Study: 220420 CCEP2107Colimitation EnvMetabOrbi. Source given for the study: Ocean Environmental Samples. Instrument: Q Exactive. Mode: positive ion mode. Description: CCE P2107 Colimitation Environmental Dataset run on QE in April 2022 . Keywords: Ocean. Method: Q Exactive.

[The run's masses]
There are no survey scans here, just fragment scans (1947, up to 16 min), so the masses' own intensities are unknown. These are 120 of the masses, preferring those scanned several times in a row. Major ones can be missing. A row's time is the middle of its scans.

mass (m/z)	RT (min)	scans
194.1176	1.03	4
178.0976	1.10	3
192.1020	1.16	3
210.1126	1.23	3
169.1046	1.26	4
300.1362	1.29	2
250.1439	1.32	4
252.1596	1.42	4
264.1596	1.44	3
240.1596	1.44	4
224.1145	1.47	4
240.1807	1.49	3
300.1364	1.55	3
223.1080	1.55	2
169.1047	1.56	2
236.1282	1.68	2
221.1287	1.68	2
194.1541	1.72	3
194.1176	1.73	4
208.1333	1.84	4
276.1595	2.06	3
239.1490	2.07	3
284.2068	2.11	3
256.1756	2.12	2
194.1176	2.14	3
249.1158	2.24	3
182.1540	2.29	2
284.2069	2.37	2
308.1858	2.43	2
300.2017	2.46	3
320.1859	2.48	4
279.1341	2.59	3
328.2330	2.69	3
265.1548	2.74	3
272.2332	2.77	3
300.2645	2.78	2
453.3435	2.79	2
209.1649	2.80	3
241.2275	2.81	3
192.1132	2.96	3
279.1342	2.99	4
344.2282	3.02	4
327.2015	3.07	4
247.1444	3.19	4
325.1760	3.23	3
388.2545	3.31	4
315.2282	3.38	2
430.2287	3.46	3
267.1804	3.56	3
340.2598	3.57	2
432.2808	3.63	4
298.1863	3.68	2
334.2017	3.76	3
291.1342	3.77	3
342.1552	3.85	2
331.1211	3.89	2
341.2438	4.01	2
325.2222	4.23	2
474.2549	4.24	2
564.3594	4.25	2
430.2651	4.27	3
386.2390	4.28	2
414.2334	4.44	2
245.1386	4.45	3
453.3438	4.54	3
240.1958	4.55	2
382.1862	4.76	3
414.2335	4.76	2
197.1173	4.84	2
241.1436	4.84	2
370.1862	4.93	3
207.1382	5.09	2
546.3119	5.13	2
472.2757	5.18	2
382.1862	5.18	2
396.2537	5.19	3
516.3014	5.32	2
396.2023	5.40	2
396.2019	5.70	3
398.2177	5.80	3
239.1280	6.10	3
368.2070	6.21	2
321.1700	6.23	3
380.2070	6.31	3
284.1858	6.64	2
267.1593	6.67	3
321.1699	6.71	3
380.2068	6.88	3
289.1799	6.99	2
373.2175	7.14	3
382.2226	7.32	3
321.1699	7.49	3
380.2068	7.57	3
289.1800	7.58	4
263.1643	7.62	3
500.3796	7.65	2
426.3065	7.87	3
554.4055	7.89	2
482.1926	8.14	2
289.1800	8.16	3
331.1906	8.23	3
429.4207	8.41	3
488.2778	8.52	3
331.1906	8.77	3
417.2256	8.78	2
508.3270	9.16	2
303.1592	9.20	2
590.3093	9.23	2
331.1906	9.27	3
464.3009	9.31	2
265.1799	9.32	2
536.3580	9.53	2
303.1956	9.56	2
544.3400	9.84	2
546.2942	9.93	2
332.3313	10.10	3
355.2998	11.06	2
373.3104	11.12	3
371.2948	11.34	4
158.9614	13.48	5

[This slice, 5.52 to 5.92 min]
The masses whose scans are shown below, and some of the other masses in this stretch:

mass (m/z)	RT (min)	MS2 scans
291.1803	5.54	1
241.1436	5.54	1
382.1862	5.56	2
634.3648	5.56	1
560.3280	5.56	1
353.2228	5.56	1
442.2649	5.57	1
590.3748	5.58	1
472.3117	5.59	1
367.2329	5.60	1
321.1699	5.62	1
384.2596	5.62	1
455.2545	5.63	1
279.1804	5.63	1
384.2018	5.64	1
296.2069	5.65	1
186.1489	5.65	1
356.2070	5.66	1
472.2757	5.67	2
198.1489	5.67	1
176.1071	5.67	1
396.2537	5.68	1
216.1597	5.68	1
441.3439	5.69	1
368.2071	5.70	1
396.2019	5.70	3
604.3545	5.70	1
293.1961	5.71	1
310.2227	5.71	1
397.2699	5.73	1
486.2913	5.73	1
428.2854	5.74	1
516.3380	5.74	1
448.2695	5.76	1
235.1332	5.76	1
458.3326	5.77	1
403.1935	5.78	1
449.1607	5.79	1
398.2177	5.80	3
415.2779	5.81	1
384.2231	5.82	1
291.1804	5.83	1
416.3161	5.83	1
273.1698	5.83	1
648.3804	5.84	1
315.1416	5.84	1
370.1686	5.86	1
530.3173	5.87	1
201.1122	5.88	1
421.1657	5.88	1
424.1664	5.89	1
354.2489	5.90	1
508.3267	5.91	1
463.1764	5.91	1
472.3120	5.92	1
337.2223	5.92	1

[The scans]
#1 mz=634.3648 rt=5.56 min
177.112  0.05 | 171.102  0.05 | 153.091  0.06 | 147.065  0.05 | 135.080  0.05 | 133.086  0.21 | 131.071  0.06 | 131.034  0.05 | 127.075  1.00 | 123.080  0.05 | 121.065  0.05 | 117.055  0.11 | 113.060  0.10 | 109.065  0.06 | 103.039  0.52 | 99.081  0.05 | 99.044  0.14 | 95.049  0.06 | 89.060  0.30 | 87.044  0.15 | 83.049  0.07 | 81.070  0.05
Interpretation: Likely formula C27H52O15 ([M+NH4]+, ion C27H56NO15+). A better scan would help confirm this. Estimated probability 0.91.
Peak formulas, by exact mass: 81.070 C6H9+; 83.049 C5H7O+; 87.044 C4H7O2+; 89.060 C4H9O2+; 95.049 C6H7O+; 99.044 C5H7O2+; 99.081 C6H11O+; 103.039 C4H7O3+; 109.065 C7H9O+; 113.060 C6H9O2+; 117.055 C5H9O3+; 121.065 C8H9O+; 123.080 C8H11O+; 127.075 C7H11O2+; 131.034 C5H7O4+; 131.071 C6H11O3+; 133.086 C6H13O3+; 135.080 C9H11O+; 147.065 C6H11O4+; 153.091 C9H13O2+; 171.102 C9H15O3+; 177.112 C8H17O4+

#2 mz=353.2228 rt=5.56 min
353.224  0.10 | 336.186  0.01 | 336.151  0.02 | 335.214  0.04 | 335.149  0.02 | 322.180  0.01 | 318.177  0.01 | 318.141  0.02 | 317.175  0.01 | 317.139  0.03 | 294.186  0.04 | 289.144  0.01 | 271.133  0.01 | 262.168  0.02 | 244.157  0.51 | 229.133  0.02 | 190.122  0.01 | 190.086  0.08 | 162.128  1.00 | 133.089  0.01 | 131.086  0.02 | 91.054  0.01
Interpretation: The ion is C22H29N2O2+. Estimated probability 1.00. Likely class: Oxazinanes.
Peak formulas, by exact mass: 162.128 C11H16N+; 190.086 C11H12NO2+; 244.157 C15H20N2O+•; 294.186 C20H24NO+ loss of C2H5NO; 353.224 C22H29N2O2+ precursor

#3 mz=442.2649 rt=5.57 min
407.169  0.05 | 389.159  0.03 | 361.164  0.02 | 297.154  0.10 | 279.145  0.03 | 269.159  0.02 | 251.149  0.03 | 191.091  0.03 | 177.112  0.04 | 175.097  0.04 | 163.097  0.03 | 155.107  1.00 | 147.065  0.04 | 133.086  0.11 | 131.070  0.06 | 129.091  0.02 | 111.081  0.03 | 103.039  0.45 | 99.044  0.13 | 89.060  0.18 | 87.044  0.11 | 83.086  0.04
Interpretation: Ion formula probably C19H40NO10+. Estimated probability 0.74.
Peak formulas, by exact mass: 87.044 C4H7O2+; 89.060 C4H9O2+; 99.044 C5H7O2+; 103.039 C4H7O3+; 131.070 C6H11O3+; 133.086 C6H13O3+; 155.107 C9H15O2+; 175.097 C8H15O4+; 297.154 C12H25O8+

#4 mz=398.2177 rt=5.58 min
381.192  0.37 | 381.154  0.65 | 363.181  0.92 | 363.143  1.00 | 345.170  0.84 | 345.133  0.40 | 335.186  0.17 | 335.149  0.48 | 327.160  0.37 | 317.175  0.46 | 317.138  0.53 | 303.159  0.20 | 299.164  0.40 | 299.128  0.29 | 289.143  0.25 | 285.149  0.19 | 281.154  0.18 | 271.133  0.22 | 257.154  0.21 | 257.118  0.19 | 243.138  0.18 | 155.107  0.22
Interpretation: Likely formula C20H28O7 ([M+NH4]+, ion C20H32NO7+). Estimated probability 0.96.
Peak formulas, by exact mass: 155.107 C9H15O2+; 257.154 C17H21O2+; 271.133 C17H19O3+; 281.154 C19H21O2+; 285.149 C18H21O3+; 289.143 C17H21O4+; 299.128 C18H19O4+; 299.164 C19H23O3+; 303.159 C18H23O4+; 317.138 C18H21O5+; 317.175 C19H25O4+; 327.160 C20H23O4+; 335.149 C18H23O6+; 335.186 C19H27O5+ loss of CH5NO2; 345.170 C20H25O5+ loss of 2 H2O + NH3; 363.181 C20H27O6+ loss of H2O + NH3; 381.192 C20H29O7+ loss of NH3

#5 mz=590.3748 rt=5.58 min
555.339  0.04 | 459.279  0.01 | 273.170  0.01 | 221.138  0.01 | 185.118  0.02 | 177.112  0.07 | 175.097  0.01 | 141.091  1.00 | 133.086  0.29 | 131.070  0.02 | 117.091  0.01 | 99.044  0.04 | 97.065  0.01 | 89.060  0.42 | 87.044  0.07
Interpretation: Likely formula C26H52O13 ([M+NH4]+, ion C26H56NO13+). Estimated probability 0.99.
Peak formulas, by exact mass: 87.044 C4H7O2+; 89.060 C4H9O2+; 99.044 C5H7O2+; 133.086 C6H13O3+; 141.091 C8H13O2+; 177.112 C8H17O4+

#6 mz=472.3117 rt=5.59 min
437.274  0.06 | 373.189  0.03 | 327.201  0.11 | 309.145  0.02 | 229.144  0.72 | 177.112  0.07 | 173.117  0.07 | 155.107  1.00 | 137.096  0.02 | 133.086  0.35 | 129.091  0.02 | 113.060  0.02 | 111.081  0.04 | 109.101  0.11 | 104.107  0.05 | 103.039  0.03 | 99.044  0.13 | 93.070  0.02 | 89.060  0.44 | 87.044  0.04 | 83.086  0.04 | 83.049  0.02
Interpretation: Ion formula probably C21H46NO10+. The call may need more than this one scan. Estimated probability 0.55.
Peak formulas, by exact mass: 83.086 C6H11+; 87.044 C4H7O2+; 89.060 C4H9O2+; 99.044 C5H7O2+; 109.101 C8H13+; 133.086 C6H13O3+; 155.107 C9H15O2+; 173.117 C9H17O3+; 177.112 C8H17O4+; 229.144 C12H21O4+; 327.201 C14H31O8+; 437.274 C21H41O9+ loss of H2O + NH3

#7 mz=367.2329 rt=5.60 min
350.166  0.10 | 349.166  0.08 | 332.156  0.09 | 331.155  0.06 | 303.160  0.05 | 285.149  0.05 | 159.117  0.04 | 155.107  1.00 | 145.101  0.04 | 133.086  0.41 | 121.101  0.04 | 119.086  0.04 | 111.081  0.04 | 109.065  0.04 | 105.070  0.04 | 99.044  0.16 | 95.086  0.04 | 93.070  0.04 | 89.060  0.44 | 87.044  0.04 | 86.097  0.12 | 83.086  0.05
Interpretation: Small ions: 155.107 C9H15O2+, 133.086 C6H13O3+, 99.044 C5H7O2+, 89.060 C4H9O2+, 86.097 C5H12N+. Possible markers: 133.086 (polyethylene glycol unit), 89.060 (polyethylene glycol unit).

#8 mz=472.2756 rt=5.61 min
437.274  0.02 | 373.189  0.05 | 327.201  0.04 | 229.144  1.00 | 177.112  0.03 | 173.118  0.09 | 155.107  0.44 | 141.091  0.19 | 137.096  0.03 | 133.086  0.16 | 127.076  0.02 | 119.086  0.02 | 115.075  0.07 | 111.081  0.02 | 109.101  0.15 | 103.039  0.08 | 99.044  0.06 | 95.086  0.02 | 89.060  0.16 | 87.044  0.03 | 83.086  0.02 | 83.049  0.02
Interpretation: Ion formula probably C20H42NO11+. Estimated probability 0.55.
Peak formulas, by exact mass: 89.060 C4H9O2+; 99.044 C5H7O2+; 103.039 C4H7O3+; 109.101 C8H13+; 115.075 C6H11O2+; 133.086 C6H13O3+; 141.091 C8H13O2+; 155.107 C9H15O2+; 173.118 C9H17O3+; 229.144 C12H21O4+

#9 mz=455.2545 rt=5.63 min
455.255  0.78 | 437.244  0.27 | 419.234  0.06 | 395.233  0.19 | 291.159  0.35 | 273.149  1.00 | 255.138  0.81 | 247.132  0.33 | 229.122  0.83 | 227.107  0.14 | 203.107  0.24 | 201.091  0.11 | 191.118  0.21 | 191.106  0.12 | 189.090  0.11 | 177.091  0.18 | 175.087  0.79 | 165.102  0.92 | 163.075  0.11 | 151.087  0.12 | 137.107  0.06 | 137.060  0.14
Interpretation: The ion is C26H35N2O5+. Estimated probability 0.98.
Peak formulas, by exact mass: 137.060 C8H9O2+; 137.107 C8H13N2+; 151.087 C8H11N2O+; 163.075 C10H11O2+; 165.102 C9H13N2O+; 175.087 C10H11N2O+; 191.118 C11H15N2O+; 201.091 C13H13O2+; 203.107 C13H15O2+; 227.107 C15H15O2+; 229.122 C15H17O2+; 255.138 C17H19O2+; 273.149 C17H21O3+; 291.159 C17H23O4+; 395.233 C24H31N2O3+ loss of C2H4O2; 419.234 C26H31N2O3+ loss of 2 H2O; 437.244 C26H33N2O4+ loss of H2O; 455.255 C26H35N2O5+ precursor

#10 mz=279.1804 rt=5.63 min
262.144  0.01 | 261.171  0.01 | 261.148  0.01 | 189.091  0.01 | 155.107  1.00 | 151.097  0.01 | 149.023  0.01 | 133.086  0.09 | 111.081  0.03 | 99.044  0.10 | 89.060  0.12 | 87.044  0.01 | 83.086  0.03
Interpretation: The ion is C13H27O6+. This ion alone may not settle the call. Much of the strong signal is not assigned to this ion.

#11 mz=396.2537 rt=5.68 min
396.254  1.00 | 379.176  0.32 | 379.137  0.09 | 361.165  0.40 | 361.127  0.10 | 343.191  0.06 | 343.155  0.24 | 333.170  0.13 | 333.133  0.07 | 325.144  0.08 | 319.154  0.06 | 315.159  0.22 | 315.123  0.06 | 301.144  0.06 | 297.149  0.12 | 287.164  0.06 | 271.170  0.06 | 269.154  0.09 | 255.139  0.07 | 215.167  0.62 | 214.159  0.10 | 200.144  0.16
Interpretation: Unknown.

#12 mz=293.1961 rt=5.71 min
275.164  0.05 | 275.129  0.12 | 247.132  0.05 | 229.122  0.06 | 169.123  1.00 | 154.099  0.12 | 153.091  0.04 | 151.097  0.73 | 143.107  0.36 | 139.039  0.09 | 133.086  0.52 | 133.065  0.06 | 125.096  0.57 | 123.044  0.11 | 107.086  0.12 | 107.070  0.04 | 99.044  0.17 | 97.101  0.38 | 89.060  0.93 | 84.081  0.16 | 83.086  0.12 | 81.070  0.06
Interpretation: Small ions: 151.097 C6H15O4+, 143.107 C8H15O2+, 133.086 C6H13O3+, 97.101 C7H13+, 89.060 C4H9O2+, 84.081 C5H10N+, 83.086 C6H11+, 81.070 C6H9+. Possible markers: 133.086 (polyethylene glycol unit), 89.060 (polyethylene glycol unit), 84.081 (lysine or pipecolate immonium).

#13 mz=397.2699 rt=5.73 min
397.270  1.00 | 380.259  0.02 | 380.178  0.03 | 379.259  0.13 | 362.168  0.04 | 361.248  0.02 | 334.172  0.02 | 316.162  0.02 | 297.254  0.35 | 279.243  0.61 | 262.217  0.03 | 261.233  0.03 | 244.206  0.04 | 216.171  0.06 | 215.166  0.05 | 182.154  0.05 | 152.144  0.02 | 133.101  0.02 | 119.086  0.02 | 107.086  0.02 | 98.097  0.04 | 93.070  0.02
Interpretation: Likely formula C21H36N2O5 ([M+H]+, ion C21H37N2O5+). Estimated probability 0.85.
Peak formulas, by exact mass: 98.097 C6H12N+; 182.154 C11H20NO+; 244.206 C17H26N+; 261.233 C17H29N2+; 262.217 C17H28NO+; 279.243 C17H31N2O+; 297.254 C17H33N2O2+; 379.259 C21H35N2O4+ loss of H2O; 397.270 C21H37N2O5+ precursor

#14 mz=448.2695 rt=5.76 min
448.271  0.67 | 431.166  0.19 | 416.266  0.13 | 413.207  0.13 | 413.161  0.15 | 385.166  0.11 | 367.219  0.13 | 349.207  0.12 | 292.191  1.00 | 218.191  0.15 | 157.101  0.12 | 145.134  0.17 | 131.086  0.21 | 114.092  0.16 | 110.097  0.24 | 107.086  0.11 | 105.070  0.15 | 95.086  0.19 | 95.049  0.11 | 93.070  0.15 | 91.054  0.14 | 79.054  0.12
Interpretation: Ion formula probably C25H38NO6+. Estimated probability 0.82.
Peak formulas, by exact mass: 79.054 C6H7+; 91.054 C7H7+; 93.070 C7H9+; 95.049 C6H7O+; 95.086 C7H11+; 105.070 C8H9+; 107.086 C8H11+; 110.097 C7H12N+; 114.092 C6H12NO+; 131.086 C10H11+; 157.101 C12H13+; 218.191 C15H24N+; 292.191 C17H26NO3+; 448.271 C25H38NO6+ precursor

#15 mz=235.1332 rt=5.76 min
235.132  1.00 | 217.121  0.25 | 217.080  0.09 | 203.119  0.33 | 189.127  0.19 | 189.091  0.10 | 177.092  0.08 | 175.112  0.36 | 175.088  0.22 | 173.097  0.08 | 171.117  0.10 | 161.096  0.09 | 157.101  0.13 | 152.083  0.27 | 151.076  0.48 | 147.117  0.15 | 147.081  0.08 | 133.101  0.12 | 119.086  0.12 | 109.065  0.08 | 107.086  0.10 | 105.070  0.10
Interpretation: Losses from the precursor: CH2O2 to 189.127, C2H6O to 189.091, C2H4O2 to 175.112, CH2O2 + H2O to 171.117. Small ions: 171.117 C13H15+, 157.101 C12H13+, 151.076 C9H11O2+, 147.117 C11H15+, 133.101 C10H13+, 119.086 C9H11+, 109.065 C7H9O+, 107.086 C8H11+, 105.070 C8H9+.

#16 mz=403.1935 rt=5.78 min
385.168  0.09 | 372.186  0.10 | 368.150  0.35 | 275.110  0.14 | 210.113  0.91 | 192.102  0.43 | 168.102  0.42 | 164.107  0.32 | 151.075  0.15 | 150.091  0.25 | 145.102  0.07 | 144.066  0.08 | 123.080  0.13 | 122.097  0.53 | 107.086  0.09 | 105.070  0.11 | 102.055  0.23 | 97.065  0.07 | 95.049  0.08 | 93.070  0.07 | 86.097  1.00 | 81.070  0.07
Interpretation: Small ions: 168.102 C9H14NO2+, 164.107 C10H14NO+, 151.075 C9H11O2+, 150.091 C9H12NO+, 145.102 C11H13+, 144.066 C6H10NO3+, 123.080 C8H11O+, 122.097 C8H12N+, 107.086 C8H11+, 105.070 C8H9+, 102.055 C4H8NO2+, 97.065 C6H9O+, 95.049 C6H7O+, 93.070 C7H9+, 86.097 C5H12N+, 81.070 C6H9+. Possible markers: 86.097 (leucine or isoleucine immonium).

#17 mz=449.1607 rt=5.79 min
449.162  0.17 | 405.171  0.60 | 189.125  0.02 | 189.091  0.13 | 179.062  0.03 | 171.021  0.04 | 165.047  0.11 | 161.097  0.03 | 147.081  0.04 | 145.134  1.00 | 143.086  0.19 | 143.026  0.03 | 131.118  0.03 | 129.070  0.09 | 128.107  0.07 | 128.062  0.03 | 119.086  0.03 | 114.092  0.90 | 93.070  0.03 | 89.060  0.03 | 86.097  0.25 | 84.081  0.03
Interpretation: Ion formula probably C20H31Cl2N2O5+. Estimated probability 0.64.
Peak formulas, by exact mass: 86.097 C5H12N+; 114.092 C6H12NO+; 128.107 C7H14NO+; 129.070 C10H9+; 143.086 C11H11+; 145.134 C7H17N2O+; 147.081 C10H11O+; 165.047 C10H10Cl+; 189.091 C12H13O2+; 405.171 C19H31Cl2N2O3+ loss of CO2; 449.162 C20H31Cl2N2O5+ precursor

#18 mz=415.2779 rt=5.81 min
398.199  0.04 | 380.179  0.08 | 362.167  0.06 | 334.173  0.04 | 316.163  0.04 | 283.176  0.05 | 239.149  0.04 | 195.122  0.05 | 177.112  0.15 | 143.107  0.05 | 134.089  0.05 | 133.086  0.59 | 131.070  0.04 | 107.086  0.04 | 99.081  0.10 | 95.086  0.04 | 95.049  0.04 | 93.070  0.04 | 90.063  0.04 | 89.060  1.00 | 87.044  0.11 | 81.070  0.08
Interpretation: Small ions: 133.086 C6H13O3+, 99.081 C6H11O+, 89.060 C4H9O2+, 87.044 C4H7O2+, 81.070 C6H9+. Possible markers: 133.086 (polyethylene glycol unit), 89.060 (polyethylene glycol unit).

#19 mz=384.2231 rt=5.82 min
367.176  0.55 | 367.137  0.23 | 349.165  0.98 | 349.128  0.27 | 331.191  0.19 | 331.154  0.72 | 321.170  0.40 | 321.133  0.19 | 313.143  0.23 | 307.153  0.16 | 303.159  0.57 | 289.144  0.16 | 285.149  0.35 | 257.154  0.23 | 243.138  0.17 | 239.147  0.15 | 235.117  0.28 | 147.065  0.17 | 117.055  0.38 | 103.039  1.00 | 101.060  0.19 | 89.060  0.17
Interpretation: Likely formula C16H30O9 ([M+NH4]+, ion C16H34NO9+). Much of the strong signal is not assigned to this ion.

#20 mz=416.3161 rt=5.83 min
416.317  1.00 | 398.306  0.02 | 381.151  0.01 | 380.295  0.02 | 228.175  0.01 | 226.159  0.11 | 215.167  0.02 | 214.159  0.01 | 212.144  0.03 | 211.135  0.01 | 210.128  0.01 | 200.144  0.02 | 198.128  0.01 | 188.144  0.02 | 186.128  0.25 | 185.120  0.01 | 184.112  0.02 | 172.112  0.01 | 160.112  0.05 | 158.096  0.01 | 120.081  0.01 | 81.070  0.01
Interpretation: The ion is C26H42NO3+. Estimated probability 0.99.
Peak formulas, by exact mass: 160.112 C11H14N+; 184.112 C13H14N+; 186.128 C13H16N+; 188.144 C13H18N+; 200.144 C14H18N+; 212.144 C15H18N+; 214.159 C15H20N+; 226.159 C16H20N+; 228.175 C16H22N+; 380.295 C26H38NO+ loss of 2 H2O; 398.306 C26H40NO2+ loss of H2O; 416.317 C26H42NO3+ precursor

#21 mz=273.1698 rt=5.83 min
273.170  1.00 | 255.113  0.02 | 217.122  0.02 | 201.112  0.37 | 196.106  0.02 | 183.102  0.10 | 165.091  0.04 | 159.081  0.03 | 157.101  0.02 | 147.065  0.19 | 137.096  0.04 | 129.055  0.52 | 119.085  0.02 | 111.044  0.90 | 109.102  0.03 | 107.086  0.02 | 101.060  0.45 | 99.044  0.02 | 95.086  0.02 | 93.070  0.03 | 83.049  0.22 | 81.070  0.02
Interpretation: The ion is C14H25O5+. Estimated probability 0.98.
Peak formulas, by exact mass: 83.049 C5H7O+; 101.060 C5H9O2+; 111.044 C6H7O2+; 129.055 C6H9O3+; 137.096 C9H13O+; 147.065 C6H11O4+; 183.102 C10H15O3+ loss of C4H10O2; 201.112 C10H17O4+ loss of C4H8O; 273.170 C14H25O5+ precursor

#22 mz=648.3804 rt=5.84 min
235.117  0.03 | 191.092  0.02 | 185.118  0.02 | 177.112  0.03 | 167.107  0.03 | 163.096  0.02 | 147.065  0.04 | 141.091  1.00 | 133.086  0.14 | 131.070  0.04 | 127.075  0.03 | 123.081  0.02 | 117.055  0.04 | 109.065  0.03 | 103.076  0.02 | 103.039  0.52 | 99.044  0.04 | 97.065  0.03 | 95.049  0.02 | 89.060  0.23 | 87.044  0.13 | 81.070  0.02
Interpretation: Candidate ion formulas, none certain: C28H58NO15+ 0.85. If right, neutral C28H54O15, [M+NH4]+. Under C28H58NO15+: assigned product ions: 147.065 C6H11O4+, 141.091 C8H13O2+, 133.086 C6H13O3+, 131.070 C6H11O3+, 103.039 C4H7O3+, 99.044 C5H7O2+, 89.060 C4H9O2+, 87.044 C4H7O2+.

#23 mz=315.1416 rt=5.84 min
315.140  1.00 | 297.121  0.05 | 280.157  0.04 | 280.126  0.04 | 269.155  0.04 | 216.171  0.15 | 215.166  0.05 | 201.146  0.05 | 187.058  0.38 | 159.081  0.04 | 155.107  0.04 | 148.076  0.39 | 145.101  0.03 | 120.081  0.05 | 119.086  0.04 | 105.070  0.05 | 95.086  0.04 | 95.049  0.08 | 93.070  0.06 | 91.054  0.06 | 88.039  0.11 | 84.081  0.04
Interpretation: Small ions: 155.107 C9H15O2+, 145.101 C11H13+, 120.081 C8H10N+, 119.086 C9H11+, 105.070 C8H9+, 95.086 C7H11+, 95.049 C6H7O+, 93.070 C7H9+, 91.054 C7H7+, 88.039 C3H6NO2+, 84.081 C5H10N+. Possible markers: 91.054 (benzyl or tropylium).

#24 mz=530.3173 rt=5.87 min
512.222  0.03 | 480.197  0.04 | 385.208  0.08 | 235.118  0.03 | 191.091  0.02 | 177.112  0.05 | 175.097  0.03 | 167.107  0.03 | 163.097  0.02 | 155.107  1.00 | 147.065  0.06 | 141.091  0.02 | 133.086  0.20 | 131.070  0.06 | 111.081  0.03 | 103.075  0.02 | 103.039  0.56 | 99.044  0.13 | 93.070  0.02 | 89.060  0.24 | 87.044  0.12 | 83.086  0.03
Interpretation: Likely formula C23H44O12 ([M+NH4]+, ion C23H48NO12+). Estimated probability 0.79.
Peak formulas, by exact mass: 87.044 C4H7O2+; 89.060 C4H9O2+; 99.044 C5H7O2+; 103.039 C4H7O3+; 131.070 C6H11O3+; 133.086 C6H13O3+; 147.065 C6H11O4+; 155.107 C9H15O2+; 177.112 C8H17O4+; 385.208 C16H33O10+

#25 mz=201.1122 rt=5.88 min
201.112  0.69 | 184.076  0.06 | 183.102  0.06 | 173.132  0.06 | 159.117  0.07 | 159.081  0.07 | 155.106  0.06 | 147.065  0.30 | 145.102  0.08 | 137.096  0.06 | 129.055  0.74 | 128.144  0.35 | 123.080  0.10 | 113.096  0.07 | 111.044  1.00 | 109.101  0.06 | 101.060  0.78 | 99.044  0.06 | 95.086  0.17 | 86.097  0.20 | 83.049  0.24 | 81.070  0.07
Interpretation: Possibly a dimer of the ion at 101.060. Small ions: 155.106 C9H15O2+, 147.065 C6H11O4+, 137.096 C9H13O+, 129.055 C6H9O3+, 123.080 C8H11O+, 113.096 C7H13O+, 111.044 C6H7O2+, 109.101 C8H13+, 101.060 C5H9O2+, 99.044 C5H7O2+, 95.086 C7H11+, 83.049 C5H7O+, 81.070 C6H9+.

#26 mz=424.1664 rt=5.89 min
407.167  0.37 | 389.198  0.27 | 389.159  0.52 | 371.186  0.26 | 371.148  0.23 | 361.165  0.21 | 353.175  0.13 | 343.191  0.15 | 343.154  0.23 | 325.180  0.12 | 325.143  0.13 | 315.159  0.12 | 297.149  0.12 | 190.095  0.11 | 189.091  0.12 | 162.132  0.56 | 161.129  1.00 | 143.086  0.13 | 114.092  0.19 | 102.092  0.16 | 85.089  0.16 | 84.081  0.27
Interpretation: Small ions: 161.129 C7H17N2O2+, 143.086 C11H11+, 114.092 C6H12NO+, 102.092 C5H12NO+, 84.081 C5H10N+. Possible markers: 84.081 (lysine or pipecolate immonium).

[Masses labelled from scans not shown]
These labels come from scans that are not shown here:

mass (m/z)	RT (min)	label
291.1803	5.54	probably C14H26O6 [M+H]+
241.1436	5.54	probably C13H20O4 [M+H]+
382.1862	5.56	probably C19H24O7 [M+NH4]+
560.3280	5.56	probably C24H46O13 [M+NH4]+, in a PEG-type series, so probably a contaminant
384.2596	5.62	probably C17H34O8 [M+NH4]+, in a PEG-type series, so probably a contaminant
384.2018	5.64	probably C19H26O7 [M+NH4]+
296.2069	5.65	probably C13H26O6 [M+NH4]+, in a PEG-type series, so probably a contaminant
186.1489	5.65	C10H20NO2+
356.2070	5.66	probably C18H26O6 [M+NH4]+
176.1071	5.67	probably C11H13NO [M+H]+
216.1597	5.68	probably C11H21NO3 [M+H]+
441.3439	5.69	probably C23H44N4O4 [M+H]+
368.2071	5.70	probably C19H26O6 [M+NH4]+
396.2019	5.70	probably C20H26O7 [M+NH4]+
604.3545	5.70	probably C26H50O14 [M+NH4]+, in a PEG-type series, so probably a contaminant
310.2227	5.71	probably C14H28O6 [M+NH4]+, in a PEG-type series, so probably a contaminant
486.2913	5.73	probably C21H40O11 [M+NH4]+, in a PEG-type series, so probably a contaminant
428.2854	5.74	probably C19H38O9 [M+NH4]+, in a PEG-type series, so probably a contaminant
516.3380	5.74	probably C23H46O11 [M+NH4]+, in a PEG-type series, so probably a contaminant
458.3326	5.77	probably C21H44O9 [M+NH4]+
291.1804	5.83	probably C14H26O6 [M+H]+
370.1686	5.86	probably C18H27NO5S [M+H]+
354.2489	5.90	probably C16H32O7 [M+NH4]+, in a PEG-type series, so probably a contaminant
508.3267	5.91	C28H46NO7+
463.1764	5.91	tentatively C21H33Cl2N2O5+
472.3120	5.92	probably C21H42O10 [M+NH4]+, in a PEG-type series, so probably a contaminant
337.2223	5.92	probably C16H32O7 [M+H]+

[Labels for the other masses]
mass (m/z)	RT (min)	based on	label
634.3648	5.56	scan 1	probably C27H52O15 [M+NH4]+
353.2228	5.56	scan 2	C22H29N2O2+
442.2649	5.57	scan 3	tentatively C19H40NO10+, in a PEG-type series, so probably a contaminant
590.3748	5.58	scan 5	probably C26H52O13 [M+NH4]+, in a PEG-type series, so probably a contaminant
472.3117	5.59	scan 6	tentatively C21H46NO10+, in a PEG-type series, so probably a contaminant
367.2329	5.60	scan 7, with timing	probably [M+H]+ of the molecule that gives 384.2596 (C17H34O8), in a PEG-type series, so probably a contaminant
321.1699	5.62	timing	probably [M+H-H2O]+ of the molecule that gives 356.2070 (C18H26O6)
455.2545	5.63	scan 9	C26H35N2O5+
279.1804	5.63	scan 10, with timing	probably [M+H]+ of the molecule that gives 296.2069 (C13H26O6), in a PEG-type series, so probably a contaminant
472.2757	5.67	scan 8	tentatively C20H42NO11+, in a PEG-type series, so probably a contaminant
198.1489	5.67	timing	probably [M+H-H2O]+ of the molecule that gives 216.1597 (C11H21NO3)
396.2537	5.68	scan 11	no label
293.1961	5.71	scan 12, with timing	probably [M+H]+ of the molecule that gives 310.2227 (C14H28O6), in a PEG-type series, so probably a contaminant
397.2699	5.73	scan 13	probably C21H36N2O5 [M+H]+
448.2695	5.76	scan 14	tentatively C25H38NO6+
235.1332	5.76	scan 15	no label
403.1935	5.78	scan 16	no label
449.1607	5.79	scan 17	tentatively C20H31Cl2N2O5+
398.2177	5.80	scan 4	probably C20H28O7 [M+NH4]+
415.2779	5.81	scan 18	no label
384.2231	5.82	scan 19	probably C16H30O9 [M+NH4]+ (the spectrum may be mixed)
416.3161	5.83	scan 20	C26H42NO3+
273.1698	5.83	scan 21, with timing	probably [M+H-H2O]+ of the molecule that gives 291.1804 (C14H26O6)
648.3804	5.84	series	probably a PEG-type polymer or detergent, one of a series 44.026 Da apart in neutral mass
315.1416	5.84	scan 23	no label
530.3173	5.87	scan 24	probably C23H44O12 [M+NH4]+, in a PEG-type series, so probably a contaminant
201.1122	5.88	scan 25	no label
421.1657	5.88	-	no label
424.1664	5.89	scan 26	no label

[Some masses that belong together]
- At 5.62 min, 2 masses probably come from one molecule, C17H34O8, in a PEG-type series, so probably a contaminant: 384.2596 [M+NH4]+ and 367.2329 [M+H]+.
- At 5.65 min, 2 masses probably come from one molecule, C13H26O6, in a PEG-type series, so probably a contaminant: 296.2069 [M+NH4]+ and 279.1804 [M+H]+.
- At 5.66 min, 2 masses probably come from one molecule, C18H26O6: 356.2070 [M+NH4]+ and 321.1699 [M+H-H2O]+.
- At 5.68 min, 2 masses probably come from one molecule, C11H21NO3: 216.1597 [M+H]+ and 198.1489 [M+H-H2O]+.
- At 5.71 min, 2 masses probably come from one molecule, C14H28O6, in a PEG-type series, so probably a contaminant: 310.2227 [M+NH4]+ and 293.1961 [M+H]+.
- At 5.83 min, 2 masses probably come from one molecule, C14H26O6: 291.1804 [M+H]+ and 273.1698 [M+H-H2O]+.